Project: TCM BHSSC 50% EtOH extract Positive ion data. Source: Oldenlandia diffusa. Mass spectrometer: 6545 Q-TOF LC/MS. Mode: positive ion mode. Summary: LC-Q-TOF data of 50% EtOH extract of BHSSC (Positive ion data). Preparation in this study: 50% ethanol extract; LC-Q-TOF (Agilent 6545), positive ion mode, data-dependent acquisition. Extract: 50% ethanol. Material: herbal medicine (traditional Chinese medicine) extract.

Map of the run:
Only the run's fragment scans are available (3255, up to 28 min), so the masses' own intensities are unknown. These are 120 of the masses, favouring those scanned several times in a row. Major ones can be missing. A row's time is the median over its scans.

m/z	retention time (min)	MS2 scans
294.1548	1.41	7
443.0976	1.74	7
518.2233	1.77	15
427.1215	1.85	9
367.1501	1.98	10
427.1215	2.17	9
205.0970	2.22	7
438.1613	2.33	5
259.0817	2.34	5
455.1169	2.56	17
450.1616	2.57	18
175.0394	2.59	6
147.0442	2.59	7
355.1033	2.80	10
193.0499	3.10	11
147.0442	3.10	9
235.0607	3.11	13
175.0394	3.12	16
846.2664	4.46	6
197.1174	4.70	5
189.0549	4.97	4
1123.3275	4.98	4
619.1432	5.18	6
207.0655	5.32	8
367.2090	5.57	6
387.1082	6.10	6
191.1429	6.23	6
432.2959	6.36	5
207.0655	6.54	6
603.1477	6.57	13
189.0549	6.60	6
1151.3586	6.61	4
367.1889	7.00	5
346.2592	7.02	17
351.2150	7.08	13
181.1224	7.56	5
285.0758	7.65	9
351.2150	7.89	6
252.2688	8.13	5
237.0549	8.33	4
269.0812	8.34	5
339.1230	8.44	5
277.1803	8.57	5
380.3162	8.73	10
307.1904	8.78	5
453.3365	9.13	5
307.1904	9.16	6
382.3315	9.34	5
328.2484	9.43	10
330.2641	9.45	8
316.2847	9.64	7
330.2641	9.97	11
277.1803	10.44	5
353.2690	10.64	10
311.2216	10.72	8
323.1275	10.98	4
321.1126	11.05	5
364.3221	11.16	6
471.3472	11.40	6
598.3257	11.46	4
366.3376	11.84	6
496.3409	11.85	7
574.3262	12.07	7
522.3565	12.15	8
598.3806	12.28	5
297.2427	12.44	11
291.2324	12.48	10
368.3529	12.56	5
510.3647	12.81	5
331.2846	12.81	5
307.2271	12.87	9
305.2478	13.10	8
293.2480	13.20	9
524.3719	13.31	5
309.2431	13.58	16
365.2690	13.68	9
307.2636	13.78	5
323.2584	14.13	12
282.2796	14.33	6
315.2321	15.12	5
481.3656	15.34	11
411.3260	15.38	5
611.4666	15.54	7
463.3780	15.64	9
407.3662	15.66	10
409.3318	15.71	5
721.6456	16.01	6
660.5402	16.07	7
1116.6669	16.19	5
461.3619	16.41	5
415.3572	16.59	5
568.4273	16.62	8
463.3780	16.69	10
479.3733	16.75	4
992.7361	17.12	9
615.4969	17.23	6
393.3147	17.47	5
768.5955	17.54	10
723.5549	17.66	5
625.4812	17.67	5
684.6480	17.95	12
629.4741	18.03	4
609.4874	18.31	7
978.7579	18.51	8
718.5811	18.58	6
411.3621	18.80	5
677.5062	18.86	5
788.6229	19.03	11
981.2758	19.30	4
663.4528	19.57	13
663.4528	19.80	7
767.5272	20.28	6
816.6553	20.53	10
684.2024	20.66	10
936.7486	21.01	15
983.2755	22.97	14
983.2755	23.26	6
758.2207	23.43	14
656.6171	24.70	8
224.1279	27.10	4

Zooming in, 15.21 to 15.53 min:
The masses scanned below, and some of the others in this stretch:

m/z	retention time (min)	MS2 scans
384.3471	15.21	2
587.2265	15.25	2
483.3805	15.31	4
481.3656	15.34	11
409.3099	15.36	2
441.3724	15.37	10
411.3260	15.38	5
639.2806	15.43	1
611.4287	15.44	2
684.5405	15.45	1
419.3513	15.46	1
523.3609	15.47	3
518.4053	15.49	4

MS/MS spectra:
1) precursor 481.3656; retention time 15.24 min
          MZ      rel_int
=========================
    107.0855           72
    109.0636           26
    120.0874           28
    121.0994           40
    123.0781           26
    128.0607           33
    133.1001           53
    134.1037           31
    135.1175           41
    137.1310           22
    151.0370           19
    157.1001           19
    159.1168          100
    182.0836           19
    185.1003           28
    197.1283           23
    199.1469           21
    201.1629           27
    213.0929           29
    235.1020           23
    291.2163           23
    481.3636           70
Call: C30H50NaO3+; most likely C30H50O3 as [M+Na]+. No structure assigned. This ion alone may not settle the call. (p = 0.85).
Assigned peaks:
- 481.3636: C30H50NaO3+ precursor
- 201.1629: C15H21+
- 199.1469: C15H19+
- 159.1168: C12H15+
- 157.1001: C12H13+
- 151.0370: C6H8NaO3+
- 128.0607: C10H8+•
- 123.0781: C6H12NaO+
- 109.0636: C7H9O+
- 107.0855: C8H11+

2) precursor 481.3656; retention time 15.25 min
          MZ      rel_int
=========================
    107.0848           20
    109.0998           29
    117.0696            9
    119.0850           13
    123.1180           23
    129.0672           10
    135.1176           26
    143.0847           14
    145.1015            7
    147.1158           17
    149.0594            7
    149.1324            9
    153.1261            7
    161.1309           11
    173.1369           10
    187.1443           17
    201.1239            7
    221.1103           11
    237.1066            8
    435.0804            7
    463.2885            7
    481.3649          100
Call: The ion is C30H50NaO3+. This ion alone may not settle the call.

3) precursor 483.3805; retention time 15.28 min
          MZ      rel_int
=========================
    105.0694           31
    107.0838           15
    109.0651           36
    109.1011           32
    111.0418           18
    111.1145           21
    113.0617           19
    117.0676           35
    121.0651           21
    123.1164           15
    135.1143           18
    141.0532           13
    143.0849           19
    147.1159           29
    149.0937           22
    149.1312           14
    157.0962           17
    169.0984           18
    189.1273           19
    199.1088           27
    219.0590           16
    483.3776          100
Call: Ion formula probably C30H52NaO3+. This scan alone may not settle the call. (p = 0.76).
Possible structures for C30H52O3 [M+Na]+ (probability):
- Panaxadiol, CC1(C)CCCC(C)(C2CCC3(C)C2C(O)CC2C4(C)CCC(O)C(C)(C)C4CCC23C)O1 (0.24)
- none of these (0.76)
Assigned peaks:
- 483.3776: C30H52NaO3+ precursor
- 199.1088: C12H16NaO+
- 189.1273: C13H17O+
- 149.1312: C11H17+
- 149.0937: C8H14NaO+
- 147.1159: C11H15+
- 143.0849: C11H11+
- 141.0532: C7H9O3+
- 123.1164: C9H15+
- 121.0651: C8H9O+
- 111.0418: C4H8NaO2+
- 109.1011: C8H13+
- 109.0651: C7H9O+
- 105.0694: C8H9+

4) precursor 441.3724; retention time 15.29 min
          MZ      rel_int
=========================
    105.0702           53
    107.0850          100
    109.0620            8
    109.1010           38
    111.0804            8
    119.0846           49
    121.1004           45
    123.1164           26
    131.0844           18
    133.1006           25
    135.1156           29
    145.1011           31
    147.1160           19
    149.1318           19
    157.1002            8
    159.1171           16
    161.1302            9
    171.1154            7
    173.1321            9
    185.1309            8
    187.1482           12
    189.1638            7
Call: The ion is C30H49O2+. (p = 1.00).
Assigned peaks:
- 189.1638: C14H21+
- 187.1482: C14H19+
- 185.1309: C14H17+
- 173.1321: C13H17+
- 171.1154: C13H15+
- 159.1171: C12H15+
- 157.1002: C12H13+
- 149.1318: C11H17+
- 147.1160: C11H15+
- 145.1011: C11H13+
- 135.1156: C10H15+
- 131.0844: C10H11+
- 123.1164: C9H15+
- 119.0846: C9H11+
- 111.0804: C7H11O+
- 109.1010: C8H13+
- 107.0850: C8H11+
- 105.0702: C8H9+

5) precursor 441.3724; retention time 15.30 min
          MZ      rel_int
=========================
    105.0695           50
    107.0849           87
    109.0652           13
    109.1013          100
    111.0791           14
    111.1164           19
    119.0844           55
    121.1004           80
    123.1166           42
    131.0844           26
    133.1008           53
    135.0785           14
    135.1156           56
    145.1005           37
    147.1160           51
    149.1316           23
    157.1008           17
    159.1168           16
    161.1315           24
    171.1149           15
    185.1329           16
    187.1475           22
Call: The ion is C30H49O2+. (p = 1.00).
Assigned peaks:
- 187.1475: C14H19+
- 185.1329: C14H17+
- 161.1315: C12H17+
- 159.1168: C12H15+
- 157.1008: C12H13+
- 149.1316: C11H17+
- 147.1160: C11H15+
- 145.1005: C11H13+
- 135.1156: C10H15+
- 131.0844: C10H11+
- 123.1166: C9H15+
- 119.0844: C9H11+
- 111.1164: C8H15+
- 111.0791: C7H11O+
- 109.1013: C8H13+
- 109.0652: C7H9O+
- 107.0849: C8H11+
- 105.0695: C8H9+

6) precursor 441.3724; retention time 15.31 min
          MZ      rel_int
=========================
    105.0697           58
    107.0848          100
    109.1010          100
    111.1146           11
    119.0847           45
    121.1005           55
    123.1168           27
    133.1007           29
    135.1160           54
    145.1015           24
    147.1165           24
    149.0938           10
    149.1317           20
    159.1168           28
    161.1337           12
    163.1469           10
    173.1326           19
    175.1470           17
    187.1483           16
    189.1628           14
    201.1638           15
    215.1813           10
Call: The ion is C30H49O2+. (p = 1.00).
Assigned peaks:
- 201.1638: C15H21+
- 189.1628: C14H21+
- 187.1483: C14H19+
- 175.1470: C13H19+
- 173.1326: C13H17+
- 163.1469: C12H19+
- 159.1168: C12H15+
- 149.1317: C11H17+
- 147.1165: C11H15+
- 145.1015: C11H13+
- 135.1160: C10H15+
- 123.1168: C9H15+
- 119.0847: C9H11+
- 109.1010: C8H13+
- 107.0848: C8H11+
- 105.0697: C8H9+

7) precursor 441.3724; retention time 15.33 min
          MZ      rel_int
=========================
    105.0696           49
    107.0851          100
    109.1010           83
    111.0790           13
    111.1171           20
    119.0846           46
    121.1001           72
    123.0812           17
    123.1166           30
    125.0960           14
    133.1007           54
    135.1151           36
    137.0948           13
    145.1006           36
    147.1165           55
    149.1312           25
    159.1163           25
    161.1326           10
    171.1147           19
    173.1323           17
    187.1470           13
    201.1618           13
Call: The ion is C30H49O2+. (p = 1.00).
Assigned peaks:
- 187.1470: C14H19+
- 173.1323: C13H17+
- 161.1326: C12H17+
- 159.1163: C12H15+
- 149.1312: C11H17+
- 147.1165: C11H15+
- 145.1006: C11H13+
- 137.0948: C9H13O+
- 125.0960: C8H13O+
- 123.1166: C9H15+
- 119.0846: C9H11+
- 111.1171: C8H15+
- 109.1010: C8H13+
- 107.0851: C8H11+
- 105.0696: C8H9+

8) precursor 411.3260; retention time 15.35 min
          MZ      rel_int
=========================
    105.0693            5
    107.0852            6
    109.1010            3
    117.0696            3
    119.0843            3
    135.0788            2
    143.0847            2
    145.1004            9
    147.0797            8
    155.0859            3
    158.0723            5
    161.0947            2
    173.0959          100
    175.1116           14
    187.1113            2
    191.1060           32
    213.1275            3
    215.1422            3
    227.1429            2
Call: The ion is C28H43O2+. (p = 1.00). Class: Steroids and steroid derivatives.
Assigned peaks:
- 191.1060: C12H15O2+
- 175.1116: C12H15O+
- 173.0959: C12H13O+
- 147.0797: C10H11O+
- 145.1004: C11H13+
- 107.0852: C8H11+
- 105.0693: C8H9+

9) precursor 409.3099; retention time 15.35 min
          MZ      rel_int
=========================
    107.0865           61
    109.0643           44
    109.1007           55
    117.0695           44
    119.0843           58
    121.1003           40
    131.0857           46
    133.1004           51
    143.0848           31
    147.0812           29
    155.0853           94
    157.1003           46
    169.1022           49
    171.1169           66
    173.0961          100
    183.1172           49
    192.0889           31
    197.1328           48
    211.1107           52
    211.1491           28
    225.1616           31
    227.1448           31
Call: Ion formula probably C28H41O2+. (p = 0.77).
Assigned peaks:
- 211.1107: C15H15O+ loss of C13H26O
- 197.1328: C15H17+
- 183.1172: C14H15+
- 173.0961: C12H13O+
- 171.1169: C13H15+
- 157.1003: C12H13+
- 155.0853: C12H11+
- 143.0848: C11H11+
- 131.0857: C10H11+
- 119.0843: C9H11+
- 117.0695: C9H9+
- 109.1007: C8H13+
- 109.0643: C7H9O+

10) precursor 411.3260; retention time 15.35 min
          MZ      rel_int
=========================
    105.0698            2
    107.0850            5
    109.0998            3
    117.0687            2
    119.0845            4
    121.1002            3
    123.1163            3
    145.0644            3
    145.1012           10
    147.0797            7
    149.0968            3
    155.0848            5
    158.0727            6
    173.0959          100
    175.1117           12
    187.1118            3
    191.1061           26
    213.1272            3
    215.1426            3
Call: The ion is C28H43O2+. (p = 1.00).
Assigned peaks:
- 191.1061: C12H15O2+
- 175.1117: C12H15O+
- 173.0959: C12H13O+
- 155.0848: C12H11+
- 147.0797: C10H11O+
- 145.1012: C11H13+
- 107.0850: C8H11+

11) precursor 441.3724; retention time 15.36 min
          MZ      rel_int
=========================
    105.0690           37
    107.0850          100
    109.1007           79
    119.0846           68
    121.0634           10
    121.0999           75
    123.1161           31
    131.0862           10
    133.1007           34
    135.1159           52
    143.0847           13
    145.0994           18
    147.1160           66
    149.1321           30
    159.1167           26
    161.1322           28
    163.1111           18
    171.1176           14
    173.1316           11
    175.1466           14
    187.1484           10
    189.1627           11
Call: The ion is C30H49O2+. (p = 1.00).
Assigned peaks:
- 189.1627: C14H21+
- 187.1484: C14H19+
- 175.1466: C13H19+
- 173.1316: C13H17+
- 163.1111: C11H15O+
- 161.1322: C12H17+
- 159.1167: C12H15+
- 149.1321: C11H17+
- 147.1160: C11H15+
- 143.0847: C11H11+
- 135.1159: C10H15+
- 123.1161: C9H15+
- 121.0634: C8H9O+
- 119.0846: C9H11+
- 109.1007: C8H13+
- 107.0850: C8H11+
- 105.0690: C8H9+

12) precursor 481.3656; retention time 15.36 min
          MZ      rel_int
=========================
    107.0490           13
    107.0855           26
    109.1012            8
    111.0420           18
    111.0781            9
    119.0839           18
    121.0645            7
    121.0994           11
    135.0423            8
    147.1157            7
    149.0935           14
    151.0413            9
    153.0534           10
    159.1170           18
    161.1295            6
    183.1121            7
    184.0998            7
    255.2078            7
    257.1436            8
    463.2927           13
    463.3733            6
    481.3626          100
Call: The ion is C30H50NaO3+. This ion alone may not settle the call. (p = 0.95).
Assigned peaks:
- 481.3626: C30H50NaO3+ precursor
- 159.1170: C12H15+
- 153.0534: C8H9O3+
- 149.0935: C8H14NaO+
- 147.1157: C11H15+
- 121.0645: C8H9O+
- 111.0781: C5H12NaO+
- 111.0420: C4H8NaO2+
- 109.1012: C8H13+
- 107.0855: C8H11+
- 107.0490: C7H7O+

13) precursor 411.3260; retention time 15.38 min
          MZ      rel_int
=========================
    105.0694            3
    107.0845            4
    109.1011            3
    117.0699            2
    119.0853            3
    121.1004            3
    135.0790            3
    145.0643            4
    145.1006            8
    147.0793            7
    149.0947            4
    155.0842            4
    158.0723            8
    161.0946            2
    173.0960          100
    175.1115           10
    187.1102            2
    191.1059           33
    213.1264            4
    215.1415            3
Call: The ion is C28H43O2+. (p = 1.00).
Assigned peaks:
- 213.1264: C15H17O+ loss of C13H26O
- 191.1059: C12H15O2+
- 175.1115: C12H15O+
- 173.0960: C12H13O+
- 147.0793: C10H11O+
- 145.1006: C11H13+
- 107.0845: C8H11+

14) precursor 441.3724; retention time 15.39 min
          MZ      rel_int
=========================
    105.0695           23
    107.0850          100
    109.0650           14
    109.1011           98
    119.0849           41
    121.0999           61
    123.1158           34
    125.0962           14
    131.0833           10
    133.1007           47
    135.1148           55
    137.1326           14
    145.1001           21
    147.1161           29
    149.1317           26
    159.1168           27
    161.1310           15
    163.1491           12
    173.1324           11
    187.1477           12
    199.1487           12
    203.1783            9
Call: The ion is C30H49O2+. (p = 1.00).
Assigned peaks:
- 203.1783: C15H23+
- 187.1477: C14H19+
- 173.1324: C13H17+
- 161.1310: C12H17+
- 159.1168: C12H15+
- 149.1317: C11H17+
- 147.1161: C11H15+
- 145.1001: C11H13+
- 137.1326: C10H17+
- 125.0962: C8H13O+
- 123.1158: C9H15+
- 119.0849: C9H11+
- 109.1011: C8H13+
- 109.0650: C7H9O+
- 107.0850: C8H11+
- 105.0695: C8H9+

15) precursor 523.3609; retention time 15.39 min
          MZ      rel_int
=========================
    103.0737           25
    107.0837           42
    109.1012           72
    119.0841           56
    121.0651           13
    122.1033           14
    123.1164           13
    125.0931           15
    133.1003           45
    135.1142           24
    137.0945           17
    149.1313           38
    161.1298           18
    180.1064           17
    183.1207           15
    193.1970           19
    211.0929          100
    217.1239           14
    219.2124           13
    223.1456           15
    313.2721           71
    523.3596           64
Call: Small ions: 149.1313 C11H17+, 123.1164 C9H15+, 121.0651 C8H9O+, 109.1012 C8H13+. No formula scored well. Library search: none.

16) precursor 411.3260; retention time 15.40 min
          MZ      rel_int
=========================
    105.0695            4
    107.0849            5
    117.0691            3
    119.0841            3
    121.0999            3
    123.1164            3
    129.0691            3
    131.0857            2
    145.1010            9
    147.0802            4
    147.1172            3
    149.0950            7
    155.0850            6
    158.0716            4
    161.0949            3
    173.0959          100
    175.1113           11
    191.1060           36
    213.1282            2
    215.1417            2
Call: The ion is C28H43O2+. (p = 1.00).
Assigned peaks:
- 191.1060: C12H15O2+
- 175.1113: C12H15O+
- 173.0959: C12H13O+
- 155.0850: C12H11+
- 149.0950: C10H13O+
- 147.0802: C10H11O+
- 145.1010: C11H13+
- 107.0849: C8H11+
- 105.0695: C8H9+

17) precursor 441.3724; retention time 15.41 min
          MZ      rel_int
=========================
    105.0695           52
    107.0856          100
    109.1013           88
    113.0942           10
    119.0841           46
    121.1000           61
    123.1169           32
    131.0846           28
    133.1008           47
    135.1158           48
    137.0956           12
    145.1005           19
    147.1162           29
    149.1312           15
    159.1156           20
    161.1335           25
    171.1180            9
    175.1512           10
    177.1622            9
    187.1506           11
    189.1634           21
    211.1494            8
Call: The ion is C30H49O2+. (p = 1.00).
Assigned peaks:
- 189.1634: C14H21+
- 177.1622: C13H21+
- 159.1156: C12H15+
- 149.1312: C11H17+
- 147.1162: C11H15+
- 145.1005: C11H13+
- 137.0956: C9H13O+
- 135.1158: C10H15+
- 131.0846: C10H11+
- 123.1169: C9H15+
- 109.1013: C8H13+
- 107.0856: C8H11+
- 105.0695: C8H9+

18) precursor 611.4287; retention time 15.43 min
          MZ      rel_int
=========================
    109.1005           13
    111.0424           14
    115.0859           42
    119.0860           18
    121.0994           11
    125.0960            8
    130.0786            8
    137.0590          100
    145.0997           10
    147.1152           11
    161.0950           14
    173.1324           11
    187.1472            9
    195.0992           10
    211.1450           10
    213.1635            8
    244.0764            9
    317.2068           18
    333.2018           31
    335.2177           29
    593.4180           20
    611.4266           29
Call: Ion formula probably C36H60NaO6+. (p = 0.60).
Assigned peaks:
- 611.4266: C36H60NaO6+ precursor
- 593.4180: C36H58NaO5+ loss of H2O
- 335.2177: C18H32NaO4+
- 333.2018: C18H30NaO4+
- 317.2068: C18H30NaO3+
- 213.1635: C16H21+
- 195.0992: C9H16NaO3+
- 187.1472: C14H19+
- 173.1324: C13H17+
- 161.0950: C11H13O+
- 137.0590: C8H9O2+
- 125.0960: C8H13O+
- 119.0860: C9H11+
- 109.1005: C8H13+

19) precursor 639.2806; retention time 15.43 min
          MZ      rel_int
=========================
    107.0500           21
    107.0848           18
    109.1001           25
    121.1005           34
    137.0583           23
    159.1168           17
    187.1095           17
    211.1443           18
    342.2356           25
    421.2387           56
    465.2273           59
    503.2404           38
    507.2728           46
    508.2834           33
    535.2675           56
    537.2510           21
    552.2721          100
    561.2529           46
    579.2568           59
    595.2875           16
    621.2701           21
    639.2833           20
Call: Ion formula probably C36H39N4O7+. The call may need more than this one scan. (p = 0.55).
Assigned peaks:
- 639.2833: C36H39N4O7+ precursor
- 621.2701: C36H37N4O6+ loss of H2O
- 595.2875: C35H39N4O5+ loss of CO2
- 579.2568: C34H35N4O5+ loss of C2H4O2
- 552.2721: C35H38NO5+ loss of CHN3O2
- 537.2510: C32H33N4O4+ loss of C4H6O3
- 508.2834: C34H38NO3+ loss of C2HN3O4
- 211.1443: C11H19N2O2+
- 187.1095: C11H13N3+•
- 159.1168: C12H15+
- 137.0583: C8H9O2+
- 109.1001: C8H13+
- 107.0848: C8H11+

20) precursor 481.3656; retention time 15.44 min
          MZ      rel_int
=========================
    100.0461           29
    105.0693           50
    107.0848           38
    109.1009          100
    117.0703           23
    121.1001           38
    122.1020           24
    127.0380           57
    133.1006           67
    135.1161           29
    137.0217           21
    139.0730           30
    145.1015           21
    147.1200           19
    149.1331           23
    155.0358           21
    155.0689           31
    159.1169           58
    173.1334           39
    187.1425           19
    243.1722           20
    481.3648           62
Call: Ion formula probably C30H50NaO3+. This ion alone may not settle the call. (p = 0.73).
Assigned peaks:
- 481.3648: C30H50NaO3+ precursor
- 159.1169: C12H15+
- 155.0689: C8H11O3+
- 145.1015: C11H13+
- 139.0730: C6H12NaO2+
- 135.1161: C10H15+
- 127.0380: C6H7O3+
- 117.0703: C9H9+
- 109.1009: C8H13+
- 107.0848: C8H11+
- 105.0693: C8H9+

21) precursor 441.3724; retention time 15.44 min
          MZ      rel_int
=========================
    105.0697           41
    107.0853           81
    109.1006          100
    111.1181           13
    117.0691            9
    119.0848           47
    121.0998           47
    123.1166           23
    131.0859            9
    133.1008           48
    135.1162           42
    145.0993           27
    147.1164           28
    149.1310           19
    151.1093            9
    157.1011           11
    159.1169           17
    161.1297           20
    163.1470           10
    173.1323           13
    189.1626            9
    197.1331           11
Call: The ion is C30H49O2+. (p = 1.00).
Assigned peaks:
- 189.1626: C14H21+
- 173.1323: C13H17+
- 163.1470: C12H19+
- 159.1169: C12H15+
- 157.1011: C12H13+
- 149.1310: C11H17+
- 147.1164: C11H15+
- 135.1162: C10H15+
- 131.0859: C10H11+
- 123.1166: C9H15+
- 119.0848: C9H11+
- 117.0691: C9H9+
- 109.1006: C8H13+
- 107.0853: C8H11+
- 105.0697: C8H9+

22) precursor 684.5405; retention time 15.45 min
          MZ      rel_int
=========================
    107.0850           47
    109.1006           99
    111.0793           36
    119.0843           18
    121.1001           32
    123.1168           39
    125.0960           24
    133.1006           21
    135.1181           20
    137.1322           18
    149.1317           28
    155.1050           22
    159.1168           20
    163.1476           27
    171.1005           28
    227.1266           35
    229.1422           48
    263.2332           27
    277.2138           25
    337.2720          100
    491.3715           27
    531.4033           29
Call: Small ions: 163.1476 C12H19+, 159.1168 C12H15+, 149.1317 C11H17+, 137.1322 C10H17+, 125.0960 C8H13O+, 123.1168 C9H15+, 119.0843 C9H11+, 109.1006 C8H13+, 107.0850 C8H11+. No formula scored well. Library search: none.

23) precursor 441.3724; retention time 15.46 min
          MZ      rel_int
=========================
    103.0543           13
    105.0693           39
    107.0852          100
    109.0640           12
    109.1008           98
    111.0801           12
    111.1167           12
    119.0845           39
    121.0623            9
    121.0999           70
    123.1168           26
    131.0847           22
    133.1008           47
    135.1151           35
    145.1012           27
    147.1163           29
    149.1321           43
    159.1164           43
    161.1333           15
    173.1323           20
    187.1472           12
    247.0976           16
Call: The ion is C30H49O2+. (p = 1.00).
Assigned peaks:
- 187.1472: C14H19+
- 173.1323: C13H17+
- 159.1164: C12H15+
- 149.1321: C11H17+
- 147.1163: C11H15+
- 145.1012: C11H13+
- 131.0847: C10H11+
- 123.1168: C9H15+
- 119.0845: C9H11+
- 111.1167: C8H15+
- 111.0801: C7H11O+
- 109.1008: C8H13+
- 109.0640: C7H9O+
- 107.0852: C8H11+
- 105.0693: C8H9+
- 103.0543: C8H7+

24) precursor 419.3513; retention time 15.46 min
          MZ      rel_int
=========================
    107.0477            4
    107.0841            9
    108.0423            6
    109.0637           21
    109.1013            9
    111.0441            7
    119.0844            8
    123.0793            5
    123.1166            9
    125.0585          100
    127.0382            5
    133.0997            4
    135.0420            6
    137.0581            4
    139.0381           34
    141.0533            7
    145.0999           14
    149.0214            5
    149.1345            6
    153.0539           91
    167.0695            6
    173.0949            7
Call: Ion formula probably C27H47O3+. (p = 0.83). Class: Prenol lipids.
Assigned peaks:
- 173.0949: C12H13O+
- 167.0695: C9H11O3+
- 153.0539: C8H9O3+
- 145.0999: C11H13+
- 141.0533: C7H9O3+
- 139.0381: C7H7O3+
- 127.0382: C6H7O3+
- 125.0585: C7H9O2+
- 123.1166: C9H15+
- 123.0793: C8H11O+
- 119.0844: C9H11+
- 111.0441: C6H7O2+
- 109.1013: C8H13+
- 109.0637: C7H9O+

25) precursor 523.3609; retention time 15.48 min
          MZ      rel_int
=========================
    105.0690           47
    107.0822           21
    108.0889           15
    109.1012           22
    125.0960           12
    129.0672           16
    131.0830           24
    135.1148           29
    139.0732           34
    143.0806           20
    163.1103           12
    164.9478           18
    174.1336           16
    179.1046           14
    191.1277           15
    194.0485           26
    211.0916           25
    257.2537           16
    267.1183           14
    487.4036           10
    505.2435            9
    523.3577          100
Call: Ion formula probably C28H52NaO7+.
Assigned peaks:
- 523.3577: C28H52NaO7+ precursor
- 267.1183: C12H20NaO5+
- 191.1277: C9H19O4+
- 179.1046: C9H16NaO2+
- 163.1103: C11H15O+
- 139.0732: C6H12NaO2+
- 125.0960: C8H13O+
- 109.1012: C8H13+
- 105.0690: C8H9+

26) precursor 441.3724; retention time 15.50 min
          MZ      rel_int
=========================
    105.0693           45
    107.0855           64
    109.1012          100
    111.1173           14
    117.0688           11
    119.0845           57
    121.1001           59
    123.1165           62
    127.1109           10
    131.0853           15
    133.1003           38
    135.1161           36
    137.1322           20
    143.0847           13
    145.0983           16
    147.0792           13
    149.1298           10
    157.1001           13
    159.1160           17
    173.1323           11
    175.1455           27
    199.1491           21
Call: The ion is C30H49O2+. (p = 1.00).
Assigned peaks:
- 173.1323: C13H17+
- 159.1160: C12H15+
- 157.1001: C12H13+
- 147.0792: C10H11O+
- 143.0847: C11H11+
- 137.1322: C10H17+
- 135.1161: C10H15+
- 131.0853: C10H11+
- 127.1109: C8H15O+
- 123.1165: C9H15+
- 119.0845: C9H11+
- 117.0688: C9H9+
- 111.1173: C8H15+
- 109.1012: C8H13+
- 107.0855: C8H11+
- 105.0693: C8H9+

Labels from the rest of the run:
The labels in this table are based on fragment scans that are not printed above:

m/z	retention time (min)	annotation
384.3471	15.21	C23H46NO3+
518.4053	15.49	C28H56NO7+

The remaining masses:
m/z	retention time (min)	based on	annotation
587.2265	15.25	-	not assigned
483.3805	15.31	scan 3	tentatively C30H52NaO3+
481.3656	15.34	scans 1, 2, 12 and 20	probably C30H50O3 [M+Na]+
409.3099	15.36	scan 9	tentatively C28H41O2+
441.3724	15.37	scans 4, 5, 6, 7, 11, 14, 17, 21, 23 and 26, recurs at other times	C30H49O2+ (perhaps background, or a peak's tail)
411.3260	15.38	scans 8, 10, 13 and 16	C28H43O2+
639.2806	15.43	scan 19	tentatively C36H39N4O7+
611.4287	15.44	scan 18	tentatively C36H60NaO6+
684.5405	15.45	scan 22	not assigned
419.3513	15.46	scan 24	tentatively C27H47O3+
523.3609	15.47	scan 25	tentatively C28H52NaO7+